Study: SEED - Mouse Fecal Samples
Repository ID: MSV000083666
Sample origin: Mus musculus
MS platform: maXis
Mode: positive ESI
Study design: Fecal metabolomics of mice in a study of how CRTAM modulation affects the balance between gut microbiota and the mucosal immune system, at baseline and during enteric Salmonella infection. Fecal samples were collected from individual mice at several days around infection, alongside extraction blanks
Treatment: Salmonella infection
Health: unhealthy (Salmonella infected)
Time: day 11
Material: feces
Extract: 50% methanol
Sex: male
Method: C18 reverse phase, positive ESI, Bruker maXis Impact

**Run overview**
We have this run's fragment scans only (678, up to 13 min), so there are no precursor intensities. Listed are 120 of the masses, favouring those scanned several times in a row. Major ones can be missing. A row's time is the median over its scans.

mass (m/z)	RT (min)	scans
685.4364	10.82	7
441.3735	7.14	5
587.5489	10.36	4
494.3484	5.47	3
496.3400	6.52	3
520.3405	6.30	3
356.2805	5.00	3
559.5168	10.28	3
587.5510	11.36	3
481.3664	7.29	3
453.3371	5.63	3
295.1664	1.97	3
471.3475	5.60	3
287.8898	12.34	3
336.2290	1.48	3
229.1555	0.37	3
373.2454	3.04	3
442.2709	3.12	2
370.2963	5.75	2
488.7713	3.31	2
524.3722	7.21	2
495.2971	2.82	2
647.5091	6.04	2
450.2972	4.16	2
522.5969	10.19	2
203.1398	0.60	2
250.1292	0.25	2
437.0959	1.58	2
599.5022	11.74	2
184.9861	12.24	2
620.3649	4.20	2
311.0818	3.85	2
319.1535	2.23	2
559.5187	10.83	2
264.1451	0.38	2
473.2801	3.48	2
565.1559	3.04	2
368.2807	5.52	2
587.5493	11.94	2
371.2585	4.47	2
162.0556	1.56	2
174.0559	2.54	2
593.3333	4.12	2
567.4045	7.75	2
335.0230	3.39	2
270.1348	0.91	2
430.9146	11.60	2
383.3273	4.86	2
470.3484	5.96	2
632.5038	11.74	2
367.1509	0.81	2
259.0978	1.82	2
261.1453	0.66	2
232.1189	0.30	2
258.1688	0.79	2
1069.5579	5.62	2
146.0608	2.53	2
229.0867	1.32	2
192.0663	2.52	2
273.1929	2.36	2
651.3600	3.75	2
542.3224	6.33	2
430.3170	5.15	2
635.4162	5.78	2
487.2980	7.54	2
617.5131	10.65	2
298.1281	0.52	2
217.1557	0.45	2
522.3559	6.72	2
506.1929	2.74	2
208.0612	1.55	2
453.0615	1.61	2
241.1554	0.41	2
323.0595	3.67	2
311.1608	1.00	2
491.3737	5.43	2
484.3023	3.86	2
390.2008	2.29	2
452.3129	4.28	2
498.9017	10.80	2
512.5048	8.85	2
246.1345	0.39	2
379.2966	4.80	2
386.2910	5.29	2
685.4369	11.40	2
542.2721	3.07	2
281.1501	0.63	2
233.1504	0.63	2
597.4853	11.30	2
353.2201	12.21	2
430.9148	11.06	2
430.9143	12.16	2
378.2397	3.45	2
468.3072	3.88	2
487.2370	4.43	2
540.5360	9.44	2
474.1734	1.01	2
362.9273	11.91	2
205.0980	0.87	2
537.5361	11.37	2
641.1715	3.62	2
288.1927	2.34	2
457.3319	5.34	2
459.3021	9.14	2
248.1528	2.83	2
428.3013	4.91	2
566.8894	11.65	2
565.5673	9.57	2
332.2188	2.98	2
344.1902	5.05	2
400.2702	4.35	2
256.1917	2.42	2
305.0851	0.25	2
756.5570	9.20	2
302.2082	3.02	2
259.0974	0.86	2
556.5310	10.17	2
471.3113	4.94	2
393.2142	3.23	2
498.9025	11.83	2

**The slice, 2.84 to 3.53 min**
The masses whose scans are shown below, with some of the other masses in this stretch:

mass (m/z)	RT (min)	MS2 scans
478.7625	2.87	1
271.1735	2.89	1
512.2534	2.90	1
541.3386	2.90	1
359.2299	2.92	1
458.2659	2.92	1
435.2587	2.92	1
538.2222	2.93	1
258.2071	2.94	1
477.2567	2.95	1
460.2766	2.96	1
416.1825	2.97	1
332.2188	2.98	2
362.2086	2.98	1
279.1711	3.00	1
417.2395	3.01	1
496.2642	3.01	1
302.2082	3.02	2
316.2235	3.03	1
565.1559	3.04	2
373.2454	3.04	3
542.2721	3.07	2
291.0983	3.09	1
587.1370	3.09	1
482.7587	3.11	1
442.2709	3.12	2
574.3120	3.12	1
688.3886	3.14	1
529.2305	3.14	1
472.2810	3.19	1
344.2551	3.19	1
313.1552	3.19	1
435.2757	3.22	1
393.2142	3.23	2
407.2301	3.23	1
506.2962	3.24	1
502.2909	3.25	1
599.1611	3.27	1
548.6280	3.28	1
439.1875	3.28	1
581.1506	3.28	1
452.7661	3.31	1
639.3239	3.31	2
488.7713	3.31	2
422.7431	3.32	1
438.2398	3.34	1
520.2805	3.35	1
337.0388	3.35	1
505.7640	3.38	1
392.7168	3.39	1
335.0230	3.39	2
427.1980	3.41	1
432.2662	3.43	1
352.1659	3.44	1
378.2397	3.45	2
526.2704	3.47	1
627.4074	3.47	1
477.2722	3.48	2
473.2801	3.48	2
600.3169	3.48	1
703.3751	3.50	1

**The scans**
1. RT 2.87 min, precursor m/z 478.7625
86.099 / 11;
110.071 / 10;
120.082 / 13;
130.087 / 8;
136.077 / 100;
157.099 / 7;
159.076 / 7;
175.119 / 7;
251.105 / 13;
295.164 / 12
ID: Low-mass fragments fit 136.077 C8H10NO+, 130.087 C6H12NO2+, 120.082 C8H10N+, 110.071 C5H8N3+.

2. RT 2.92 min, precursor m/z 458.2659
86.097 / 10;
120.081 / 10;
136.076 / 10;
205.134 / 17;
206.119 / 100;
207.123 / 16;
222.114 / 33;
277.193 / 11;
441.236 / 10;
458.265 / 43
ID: Ion C25H36N3O5+, likely [M+H]+ of C25H35N3O5; structure open. Estimated probability 0.95. Class: Phenols.
Chance of each structure for C25H35N3O5 [M+H]+: NCCCCN(CCCNC(=O)CCc1ccc(O)cc1)C(=O)CCc1ccc(O)c(O)c1 (in silico), p=10%; NCCCCN(CCCNC(=O)CCc1ccc(O)c(O)c1)C(=O)CCc1ccc(O)cc1 (in silico), p=6%; not listed, p=84%
Peak assignments: 458.265 C25H36N3O5+ precursor; 277.193 C16H25N2O2+; 222.114 C12H16NO3+; 206.119 C12H16NO2+; 205.134 C12H17N2O+; 136.076 C8H10NO+; 120.081 C8H10N+; 86.097 C5H12N+

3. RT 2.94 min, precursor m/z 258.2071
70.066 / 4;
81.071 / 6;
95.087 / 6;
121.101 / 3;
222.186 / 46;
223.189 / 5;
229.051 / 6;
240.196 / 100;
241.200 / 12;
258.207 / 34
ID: Ion C14H28NO3+, likely [M+H]+ of C14H27NO3; structure open. Estimated probability 0.93.
Chance of each structure for C14H27NO3 [M+H]+: CC1NC(CCCCCCCC(=O)O)CCC1O, p=21%; not listed, p=79%
Peak assignments: 258.207 C14H28NO3+ precursor; 240.196 C14H26NO2+; 222.186 C14H24NO+; 95.087 C7H11+; 81.071 C6H9+

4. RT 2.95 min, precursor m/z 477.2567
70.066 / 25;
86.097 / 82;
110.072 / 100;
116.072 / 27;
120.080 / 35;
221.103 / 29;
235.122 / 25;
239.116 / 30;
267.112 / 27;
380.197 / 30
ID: Low-mass fragments fit 110.072 C5H8N3+, 86.097 C5H12N+, 70.066 C4H8N+.

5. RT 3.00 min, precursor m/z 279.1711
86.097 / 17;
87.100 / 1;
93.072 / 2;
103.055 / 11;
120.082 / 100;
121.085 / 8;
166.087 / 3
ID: The ion is C15H23N2O3+. Estimated probability 1.00. Class: Carboxylic acids and derivatives.
Peak assignments: 120.082 C8H10N+; 103.055 C8H7+; 86.097 C5H12N+

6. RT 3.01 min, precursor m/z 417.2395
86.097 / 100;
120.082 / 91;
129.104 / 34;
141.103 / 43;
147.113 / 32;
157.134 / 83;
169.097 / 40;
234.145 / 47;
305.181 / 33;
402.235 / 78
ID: Low-mass fragments fit 120.082 C8H10N+, 86.097 C5H12N+.

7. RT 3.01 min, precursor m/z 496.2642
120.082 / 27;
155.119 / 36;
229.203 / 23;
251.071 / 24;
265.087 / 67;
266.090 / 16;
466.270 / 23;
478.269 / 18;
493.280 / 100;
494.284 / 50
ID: Low-mass fragments fit 155.119 C8H15N2O+, 120.082 C8H10N+.

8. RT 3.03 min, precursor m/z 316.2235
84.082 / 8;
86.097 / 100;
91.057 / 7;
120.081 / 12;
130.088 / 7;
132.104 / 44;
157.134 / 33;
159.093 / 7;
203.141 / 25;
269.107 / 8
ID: Ion C15H30N3O4+, likely [M+H]+ of C15H29N3O4; structure open. Estimated probability 0.93.
Chance of each structure for C15H29N3O4 [M+H]+: Leu-Ala-Leu, CC(C)CC(N)C(=O)NC(C)C(=O)NC(CC(C)C)C(=O)O, p=13%; not listed, p=87%
Peak assignments: 203.141 C9H19N2O3+; 159.093 C10H11N2+; 157.134 C8H17N2O+; 130.088 C6H12NO2+; 120.081 C8H10N+; 86.097 C5H12N+; 84.082 C5H10N+

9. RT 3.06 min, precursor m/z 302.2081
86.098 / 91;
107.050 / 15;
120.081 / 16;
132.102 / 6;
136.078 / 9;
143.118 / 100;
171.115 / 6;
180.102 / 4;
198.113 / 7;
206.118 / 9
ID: Ion C14H28N3O4+, likely [M+H]+ of C14H27N3O4; structure open. Estimated probability 0.93.
Chance of each structure for C14H27N3O4 [M+H]+: Gly-Ile-Ile, CCC(C)C(NC(=O)C(NC(=O)CN)C(C)CC)C(=O)O, p=17%; Gly-Leu-Ile, CCC(C)C(NC(=O)C(CC(C)C)NC(=O)CN)C(=O)O, p=5%; Gly-Ile-Leu, CCC(C)C(NC(=O)CN)C(=O)NC(CC(C)C)C(=O)O, p=4%; not listed, p=74%
Peak assignments: 206.118 C12H16NO2+; 198.113 C10H16NO3+; 143.118 C7H15N2O+; 120.081 C8H10N+; 107.050 C7H7O+; 86.098 C5H12N+

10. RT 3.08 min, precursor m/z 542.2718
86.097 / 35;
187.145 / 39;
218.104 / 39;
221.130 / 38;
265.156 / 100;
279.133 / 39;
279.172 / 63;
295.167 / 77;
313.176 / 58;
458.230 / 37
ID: Ion C25H40N3O10+, likely [M+H]+ of C25H39N3O10; structure open. Estimated probability 0.92. Class: Carboxylic acids and derivatives.
Chance of each structure for C25H39N3O10 [M+H]+: CC(C)CC(NC(=O)C(NCC(=O)C(O)C(O)C(O)CO)C(C)O)C(=O)NC(Cc1ccccc1)C(=O)O (in silico), p=18%; CCC(C)C(NC(=O)C(NCC(=O)C(O)C(O)C(O)CO)C(C)O)C(=O)NC(Cc1ccccc1)C(=O)O (in silico), p=3%; not listed, p=79%
Peak assignments: 458.230 C24H32N3O6+; 313.176 C15H25N2O5+; 295.167 C15H23N2O4+; 279.172 C15H23N2O3+; 265.156 C14H21N2O3+; 221.130 C12H17N2O2+; 218.104 C9H16NO5+; 187.145 C9H19N2O2+; 86.097 C5H12N+

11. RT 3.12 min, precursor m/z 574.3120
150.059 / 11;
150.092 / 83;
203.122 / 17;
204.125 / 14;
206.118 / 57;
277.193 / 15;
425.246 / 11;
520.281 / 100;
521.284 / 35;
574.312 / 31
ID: Losses from the precursor: 3 H2O to 520.281. Low-mass fragments fit 150.092 C9H12NO+.

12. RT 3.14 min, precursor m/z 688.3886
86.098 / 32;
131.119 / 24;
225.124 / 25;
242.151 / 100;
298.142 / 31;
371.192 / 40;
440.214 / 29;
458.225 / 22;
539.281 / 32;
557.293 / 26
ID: Ion C30H54N7O11+, likely [M+H]+ of C30H53N7O11; structure open. Estimated probability 0.95.
Peak assignments: 557.293 C24H41N6O9+; 539.281 C21H41N5O11+•; 242.151 C11H20N3O3+; 225.124 C11H17N2O3+; 131.119 C6H15N2O+; 86.098 C5H12N+

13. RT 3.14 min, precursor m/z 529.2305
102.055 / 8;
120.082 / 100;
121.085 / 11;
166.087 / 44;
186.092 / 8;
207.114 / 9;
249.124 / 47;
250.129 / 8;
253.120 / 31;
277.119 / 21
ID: Ion C26H33N4O8+, likely [M+H]+ of C26H32N4O8; structure open. Estimated probability 0.98. Class: Polypeptides.
Chance of each structure for C26H32N4O8 [M+H]+: NC(Cc1ccccc1)C(=O)NC(CCC(=O)O)C(=O)NC(CO)C(=O)NC(Cc1ccccc1)C(=O)O (in silico), p=22%; not listed, p=78%
Peak assignments: 277.119 C14H17N2O4+; 253.120 C12H17N2O4+; 249.124 C13H17N2O3+; 207.114 C11H15N2O2+; 186.092 C12H12NO+; 166.087 C9H12NO2+; 120.082 C8H10N+; 102.055 C4H8NO2+

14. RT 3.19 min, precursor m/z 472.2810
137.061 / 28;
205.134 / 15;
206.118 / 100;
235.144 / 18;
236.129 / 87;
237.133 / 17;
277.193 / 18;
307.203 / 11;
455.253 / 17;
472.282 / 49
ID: Ion C26H38N3O5+, likely [M+H]+ of C26H37N3O5; structure open. Estimated probability 0.92. Class: Phenols.
Chance of each structure for C26H37N3O5 [M+H]+: COc1cc(CCC(=O)NCCCN(CCCCN)C(=O)CCc2ccc(O)cc2)ccc1O (in silico), p=12%; COc1cc(CCC(=O)N(CCCCN)CCCNC(=O)CCc2ccc(O)cc2)ccc1O (in silico), p=5%; not listed, p=83%
Peak assignments: 472.282 C26H38N3O5+ precursor; 307.203 C17H27N2O3+; 277.193 C16H25N2O2+; 236.129 C13H18NO3+; 235.144 C13H19N2O2+; 206.118 C12H16NO2+; 205.134 C12H17N2O+; 137.061 C8H9O2+

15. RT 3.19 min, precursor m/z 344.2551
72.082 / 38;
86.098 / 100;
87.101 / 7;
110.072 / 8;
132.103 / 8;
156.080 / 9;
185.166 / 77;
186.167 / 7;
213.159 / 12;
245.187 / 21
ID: Ion C17H34N3O4+, likely [M+H]+ of C17H33N3O4; structure open. Estimated probability 0.92.
Peak assignments: 245.187 C12H25N2O3+; 185.166 C10H21N2O+; 132.103 C6H14NO2+; 110.072 C5H8N3+; 86.098 C5H12N+; 72.082 C4H10N+

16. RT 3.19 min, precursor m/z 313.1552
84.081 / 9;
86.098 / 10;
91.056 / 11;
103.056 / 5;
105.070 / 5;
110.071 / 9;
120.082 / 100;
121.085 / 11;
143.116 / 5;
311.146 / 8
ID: [M+H]+ of C18H20N2O3: Phe-Phe, NC(Cc1ccccc1)C(=O)NC(Cc1ccccc1)C(=O)O, or an isomer much like it. Estimated probability 0.91. Class: Carboxylic acids and derivatives.
Peak assignments: 120.082 C8H10N+; 105.070 C8H9+; 103.056 C8H7+; 91.056 C7H7+; 84.081 C5H10N+

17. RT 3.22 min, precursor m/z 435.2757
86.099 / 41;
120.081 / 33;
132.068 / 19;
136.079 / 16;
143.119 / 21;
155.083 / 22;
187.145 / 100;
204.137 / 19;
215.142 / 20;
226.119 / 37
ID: Low-mass fragments fit 143.119 C7H15N2O+, 120.081 C8H10N+.

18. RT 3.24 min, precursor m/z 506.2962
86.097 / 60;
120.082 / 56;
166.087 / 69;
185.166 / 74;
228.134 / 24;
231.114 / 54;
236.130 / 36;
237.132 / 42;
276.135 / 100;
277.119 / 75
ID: Ion C25H40N5O6+, likely [M+H]+ of C25H39N5O6; structure open. Estimated probability 0.92. Class: Polypeptides.
Chance of each structure for C25H39N5O6 [M+H]+: CCC(C)C(N)C(=O)NC(C(=O)NC(CCC(N)=O)C(=O)NC(Cc1ccccc1)C(=O)O)C(C)C (in silico), p=20%; not listed, p=80%
Peak assignments: 277.119 C14H17N2O4+; 276.135 C14H18N3O3+; 236.130 C13H18NO3+; 231.114 C13H15N2O2+; 185.166 C10H21N2O+; 166.087 C9H12NO2+; 120.082 C8H10N+; 86.097 C5H12N+

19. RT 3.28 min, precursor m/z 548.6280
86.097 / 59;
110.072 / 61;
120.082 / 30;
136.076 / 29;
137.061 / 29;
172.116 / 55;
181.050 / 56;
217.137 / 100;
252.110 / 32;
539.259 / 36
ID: Low-mass fragments fit 137.061 C8H9O2+, 120.082 C8H10N+, 110.072 C5H8N3+, 86.097 C5H12N+.

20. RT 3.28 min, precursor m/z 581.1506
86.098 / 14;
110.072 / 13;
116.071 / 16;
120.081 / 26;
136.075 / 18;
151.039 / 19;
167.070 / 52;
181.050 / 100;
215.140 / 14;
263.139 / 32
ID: Low-mass fragments fit 120.081 C8H10N+, 116.071 C5H10NO2+, 86.098 C5H12N+.

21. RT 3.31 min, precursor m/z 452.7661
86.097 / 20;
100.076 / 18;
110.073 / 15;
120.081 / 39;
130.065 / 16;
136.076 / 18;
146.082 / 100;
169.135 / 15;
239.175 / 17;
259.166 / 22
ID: Low-mass fragments fit 169.135 C9H17N2O+, 146.082 C6H12NO3+, 120.081 C8H10N+, 86.097 C5H12N+.

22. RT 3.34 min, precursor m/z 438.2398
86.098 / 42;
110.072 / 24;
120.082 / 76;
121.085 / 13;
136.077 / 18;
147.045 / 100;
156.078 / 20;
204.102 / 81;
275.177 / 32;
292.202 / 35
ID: [M+H]+ of C25H31N3O4; best candidate, uncertain: Dicoumaroyl Spermidine, O=C(C=Cc1ccc(O)cc1)NCCCCNCCCNC(=O)C=Cc1ccc(O)cc1. Estimated probability 0.56.
Chance of each structure for C25H31N3O4 [M+H]+: Dicoumaroyl Spermidine, O=C(C=Cc1ccc(O)cc1)NCCCCNCCCNC(=O)C=Cc1ccc(O)cc1, p=56%; O=C1CC(c2ccc(O)cc2)NCCCN(C(=O)C=Cc2ccc(O)cc2)CCCCN1, p=14%; not listed, p=30%
Peak assignments: 292.202 C16H26N3O2+; 275.177 C16H23N2O2+; 204.102 C12H14NO2+; 156.078 C6H10N3O2+; 147.045 C9H7O2+; 136.077 C8H10NO+; 120.082 C8H10N+; 110.072 C5H8N3+

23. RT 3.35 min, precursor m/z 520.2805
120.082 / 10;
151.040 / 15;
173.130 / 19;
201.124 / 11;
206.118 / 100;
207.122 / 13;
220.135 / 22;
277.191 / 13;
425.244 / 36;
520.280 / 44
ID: Low-mass fragments fit 120.082 C8H10N+.

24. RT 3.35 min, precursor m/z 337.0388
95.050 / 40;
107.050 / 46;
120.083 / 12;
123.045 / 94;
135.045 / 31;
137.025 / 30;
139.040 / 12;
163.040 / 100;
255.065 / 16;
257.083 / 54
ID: Ion C15H13O7S+, likely [M+H]+ of C15H12O7S; structure open. Estimated probability 0.89.
Chance of each structure for C15H12O7S [M+H]+: O=C1c2ccc(O)cc2OCC1c1ccc(OS(=O)(=O)O)cc1 (in silico), p=6%; O=C1c2ccc(OS(=O)(=O)O)cc2OCC1c1ccc(O)cc1 (in silico), p=4%; not listed, p=90%
Peak assignments: 257.083 C15H13O4+; 163.040 C9H7O3+; 139.040 C7H7O3+; 137.025 C7H5O3+; 135.045 C8H7O2+; 123.045 C7H7O2+; 107.050 C7H7O+; 95.050 C6H7O+

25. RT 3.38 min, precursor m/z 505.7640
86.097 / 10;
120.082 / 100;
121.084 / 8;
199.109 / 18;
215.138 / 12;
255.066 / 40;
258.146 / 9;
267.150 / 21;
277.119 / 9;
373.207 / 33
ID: Low-mass fragments fit 120.082 C8H10N+, 86.097 C5H12N+.

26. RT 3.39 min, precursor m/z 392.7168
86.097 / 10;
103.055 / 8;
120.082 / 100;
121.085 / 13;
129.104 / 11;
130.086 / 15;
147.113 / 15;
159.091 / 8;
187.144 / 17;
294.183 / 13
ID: Low-mass fragments fit 147.113 C6H15N2O2+, 120.082 C8H10N+, 103.055 C8H7+, 86.097 C5H12N+.

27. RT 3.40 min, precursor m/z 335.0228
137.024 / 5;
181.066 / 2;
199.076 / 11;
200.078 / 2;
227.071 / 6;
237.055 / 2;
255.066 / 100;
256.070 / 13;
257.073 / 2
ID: Ion C15H11O7S+, likely [M+H]+ of C15H10O7S; structure open. Estimated probability 0.98. Class: Isoflavonoids.
Chance of each structure for C15H10O7S [M+H]+: [3-(4-hydroxyphenyl)-4-oxochromen-7-yl] hydrogen sulfate, O=c1c(-c2ccc(O)cc2)coc2cc(OS(=O)(=O)O)ccc12, p=19%; Daidzein 4'-sulfate, O=c1c(-c2ccc(OS(=O)(=O)O)cc2)coc2cc(O)ccc12, p=12%; not listed, p=69%
Peak assignments: 255.066 C15H11O4+; 227.071 C14H11O3+; 199.076 C13H11O2+; 137.024 C7H5O3+

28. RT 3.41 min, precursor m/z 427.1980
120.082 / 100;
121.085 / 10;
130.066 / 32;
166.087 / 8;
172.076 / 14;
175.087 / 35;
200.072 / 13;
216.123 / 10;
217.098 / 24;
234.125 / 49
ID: Likely Asn-Phe-Phe, NC(=O)CC(N)C(=O)NC(Cc1ccccc1)C(=O)NC(Cc1ccccc1)C(=O)O or a close isomer (C22H26N4O5, [M+H]+). Estimated probability 0.76. Class: Polypeptides.
Peak assignments: 234.125 C12H16N3O2+; 217.098 C12H13N2O2+; 216.123 C10H18NO4+; 200.072 C12H10NO2+; 175.087 C10H11N2O+; 172.076 C11H10NO+; 166.087 C9H12NO2+; 130.066 C9H8N+; 120.082 C8H10N+

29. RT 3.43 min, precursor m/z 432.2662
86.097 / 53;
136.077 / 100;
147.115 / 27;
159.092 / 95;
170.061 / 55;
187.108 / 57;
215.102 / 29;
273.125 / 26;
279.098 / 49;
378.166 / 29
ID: Low-mass fragments fit 159.092 C10H11N2+, 136.077 C8H10NO+, 86.097 C5H12N+.

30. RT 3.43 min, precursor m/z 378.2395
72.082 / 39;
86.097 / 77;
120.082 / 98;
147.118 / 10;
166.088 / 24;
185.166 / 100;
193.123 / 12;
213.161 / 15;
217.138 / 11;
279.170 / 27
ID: Ion C20H32N3O4+, likely [M+H]+ of C20H31N3O4; structure open. Estimated probability 0.97. Class: Polypeptides.
Chance of each structure for C20H31N3O4 [M+H]+: Val-Leu-Phe, CC(C)CC(NC(=O)C(N)C(C)C)C(=O)NC(Cc1ccccc1)C(=O)O, p=19%; Val-Ile-Phe, CCC(C)C(NC(=O)C(N)C(C)C)C(=O)NC(Cc1ccccc1)C(=O)O, p=8%; not listed, p=73%
Peak assignments: 279.170 C15H23N2O3+; 213.161 C11H21N2O2+; 193.123 C12H17O2+; 185.166 C10H21N2O+; 166.088 C9H12NO2+; 147.118 C11H15+; 120.082 C8H10N+; 86.097 C5H12N+; 72.082 C4H10N+

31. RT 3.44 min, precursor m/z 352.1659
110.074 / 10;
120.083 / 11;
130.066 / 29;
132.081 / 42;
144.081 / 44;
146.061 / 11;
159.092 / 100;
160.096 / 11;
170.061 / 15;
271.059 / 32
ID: C20H21N3O3, [M+H]+: Trp-Phe or an isomer (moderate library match). NC(Cc1c[nH]c2ccccc12)C(=O)NC(Cc1ccccc1)C(=O)O. Compound class: Organic acids and derivatives / Carboxylic acids and derivatives.
Peak assignments: 170.061 C11H8NO+; 159.092 C10H11N2+; 146.061 C9H8NO+; 144.081 C10H10N+; 132.081 C9H10N+; 130.066 C9H8N+

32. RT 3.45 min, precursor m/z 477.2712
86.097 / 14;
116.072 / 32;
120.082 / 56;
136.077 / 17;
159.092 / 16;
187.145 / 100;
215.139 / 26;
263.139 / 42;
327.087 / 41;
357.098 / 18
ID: Ion C24H37N4O6+, likely [M+H]+ of C24H36N4O6; structure open. Estimated probability 0.97. Class: Polypeptides.
Chance of each structure for C24H36N4O6 [M+H]+: CCC(C)C(NC(=O)C(N)C(C)O)C(=O)NC(Cc1ccccc1)C(=O)N1CCCC1C(=O)O (in silico), p=8%; CC(C)CC(NC(=O)C(N)C(C)O)C(=O)NC(Cc1ccccc1)C(=O)N1CCCC1C(=O)O (in silico), p=6%; not listed, p=86%
Peak assignments: 263.139 C14H19N2O3+; 187.145 C9H19N2O2+; 159.092 C10H11N2+; 136.077 C8H10NO+; 120.082 C8H10N+; 86.097 C5H12N+

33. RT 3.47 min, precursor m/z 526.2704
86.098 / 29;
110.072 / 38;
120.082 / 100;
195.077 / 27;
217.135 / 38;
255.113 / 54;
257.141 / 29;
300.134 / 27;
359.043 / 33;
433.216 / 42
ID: Low-mass fragments fit 120.082 C8H10N+.

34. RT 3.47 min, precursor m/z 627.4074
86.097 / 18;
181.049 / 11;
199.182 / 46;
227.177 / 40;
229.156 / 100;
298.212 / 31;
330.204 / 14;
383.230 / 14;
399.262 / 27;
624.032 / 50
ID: Ion C30H55N6O8+, likely [M+H]+ of C30H54N6O8; structure open. Estimated probability 0.95. Class: Polypeptides.
Peak assignments: 399.262 C19H35N4O5+; 383.230 C18H31N4O5+; 330.204 C15H28N3O5+; 298.212 C13H26N6O2+•; 229.156 C11H21N2O3+; 227.177 C12H23N2O2+; 199.182 C11H23N2O+; 181.049 C7H7N3O3+•; 86.097 C5H12N+

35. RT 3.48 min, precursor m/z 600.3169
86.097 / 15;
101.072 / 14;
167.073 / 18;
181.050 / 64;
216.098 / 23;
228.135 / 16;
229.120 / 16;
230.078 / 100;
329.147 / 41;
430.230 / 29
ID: Low-mass fragments fit 101.072 C4H9N2O+, 86.097 C5H12N+.

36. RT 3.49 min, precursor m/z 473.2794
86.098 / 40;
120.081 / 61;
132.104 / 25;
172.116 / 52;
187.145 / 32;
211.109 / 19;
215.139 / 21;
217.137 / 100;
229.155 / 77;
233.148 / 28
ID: Ion C22H41N4O5S+, likely [M+H]+ of C22H40N4O5S; structure open. Estimated probability 0.82.
Peak assignments: 229.155 C11H21N2O3+; 217.137 C10H21N2OS+; 211.109 C10H15N2O3+; 187.145 C9H19N2O2+; 172.116 C9H18NS+; 132.104 C6H14NO2+; 120.081 C8H10N+

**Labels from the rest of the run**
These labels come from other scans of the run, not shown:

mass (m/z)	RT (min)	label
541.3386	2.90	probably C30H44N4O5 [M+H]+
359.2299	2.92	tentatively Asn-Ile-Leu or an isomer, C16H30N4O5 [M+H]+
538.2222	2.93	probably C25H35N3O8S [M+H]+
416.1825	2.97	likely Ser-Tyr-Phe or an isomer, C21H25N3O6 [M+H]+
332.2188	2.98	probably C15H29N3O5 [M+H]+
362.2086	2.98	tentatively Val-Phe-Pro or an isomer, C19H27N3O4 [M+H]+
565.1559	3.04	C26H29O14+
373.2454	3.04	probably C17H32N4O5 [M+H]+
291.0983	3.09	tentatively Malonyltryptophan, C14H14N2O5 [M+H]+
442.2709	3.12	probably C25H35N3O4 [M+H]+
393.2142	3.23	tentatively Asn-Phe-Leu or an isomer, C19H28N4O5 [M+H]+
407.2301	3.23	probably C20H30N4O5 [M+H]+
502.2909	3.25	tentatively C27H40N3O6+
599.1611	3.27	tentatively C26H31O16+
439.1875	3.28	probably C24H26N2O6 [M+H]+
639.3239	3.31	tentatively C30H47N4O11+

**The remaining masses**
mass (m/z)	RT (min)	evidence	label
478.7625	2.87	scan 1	not assigned
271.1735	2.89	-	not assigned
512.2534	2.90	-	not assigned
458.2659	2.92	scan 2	probably C25H35N3O5 [M+H]+
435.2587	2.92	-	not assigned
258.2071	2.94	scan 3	probably C14H27NO3 [M+H]+
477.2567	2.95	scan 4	not assigned
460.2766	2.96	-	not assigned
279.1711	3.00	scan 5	C15H23N2O3+
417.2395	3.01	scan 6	not assigned
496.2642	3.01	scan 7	not assigned
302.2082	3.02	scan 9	probably C14H27N3O4 [M+H]+
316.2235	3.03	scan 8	probably C15H29N3O4 [M+H]+
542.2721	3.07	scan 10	probably C25H39N3O10 [M+H]+
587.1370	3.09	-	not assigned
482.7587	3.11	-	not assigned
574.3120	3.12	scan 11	not assigned
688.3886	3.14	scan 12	probably C30H53N7O11 [M+H]+
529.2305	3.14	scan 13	probably C26H32N4O8 [M+H]+
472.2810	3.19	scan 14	probably C26H37N3O5 [M+H]+
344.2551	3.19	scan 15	probably C17H33N3O4 [M+H]+
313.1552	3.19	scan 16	Phe-Phe or an isomer, C18H20N2O3 [M+H]+
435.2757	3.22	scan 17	not assigned
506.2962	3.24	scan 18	probably C25H39N5O6 [M+H]+
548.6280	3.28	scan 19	not assigned
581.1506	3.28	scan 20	not assigned
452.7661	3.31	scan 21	not assigned
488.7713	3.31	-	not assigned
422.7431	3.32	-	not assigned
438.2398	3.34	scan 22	tentatively Dicoumaroyl Spermidine, C25H31N3O4 [M+H]+
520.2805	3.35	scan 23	not assigned
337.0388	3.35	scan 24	probably C15H12O7S [M+H]+
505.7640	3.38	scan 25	not assigned
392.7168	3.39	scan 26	not assigned
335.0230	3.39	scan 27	probably C15H10O7S [M+H]+
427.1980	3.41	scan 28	likely Asn-Phe-Phe or an isomer, C22H26N4O5 [M+H]+
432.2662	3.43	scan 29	not assigned
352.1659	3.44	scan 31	tentatively Trp-Phe or an isomer, C20H21N3O3 [M+H]+
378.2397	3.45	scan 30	probably C20H31N3O4 [M+H]+
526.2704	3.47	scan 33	not assigned
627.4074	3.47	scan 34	probably C30H54N6O8 [M+H]+
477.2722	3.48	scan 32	probably C24H36N4O6 [M+H]+
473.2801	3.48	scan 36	probably C22H40N4O5S [M+H]+
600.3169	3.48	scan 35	not assigned
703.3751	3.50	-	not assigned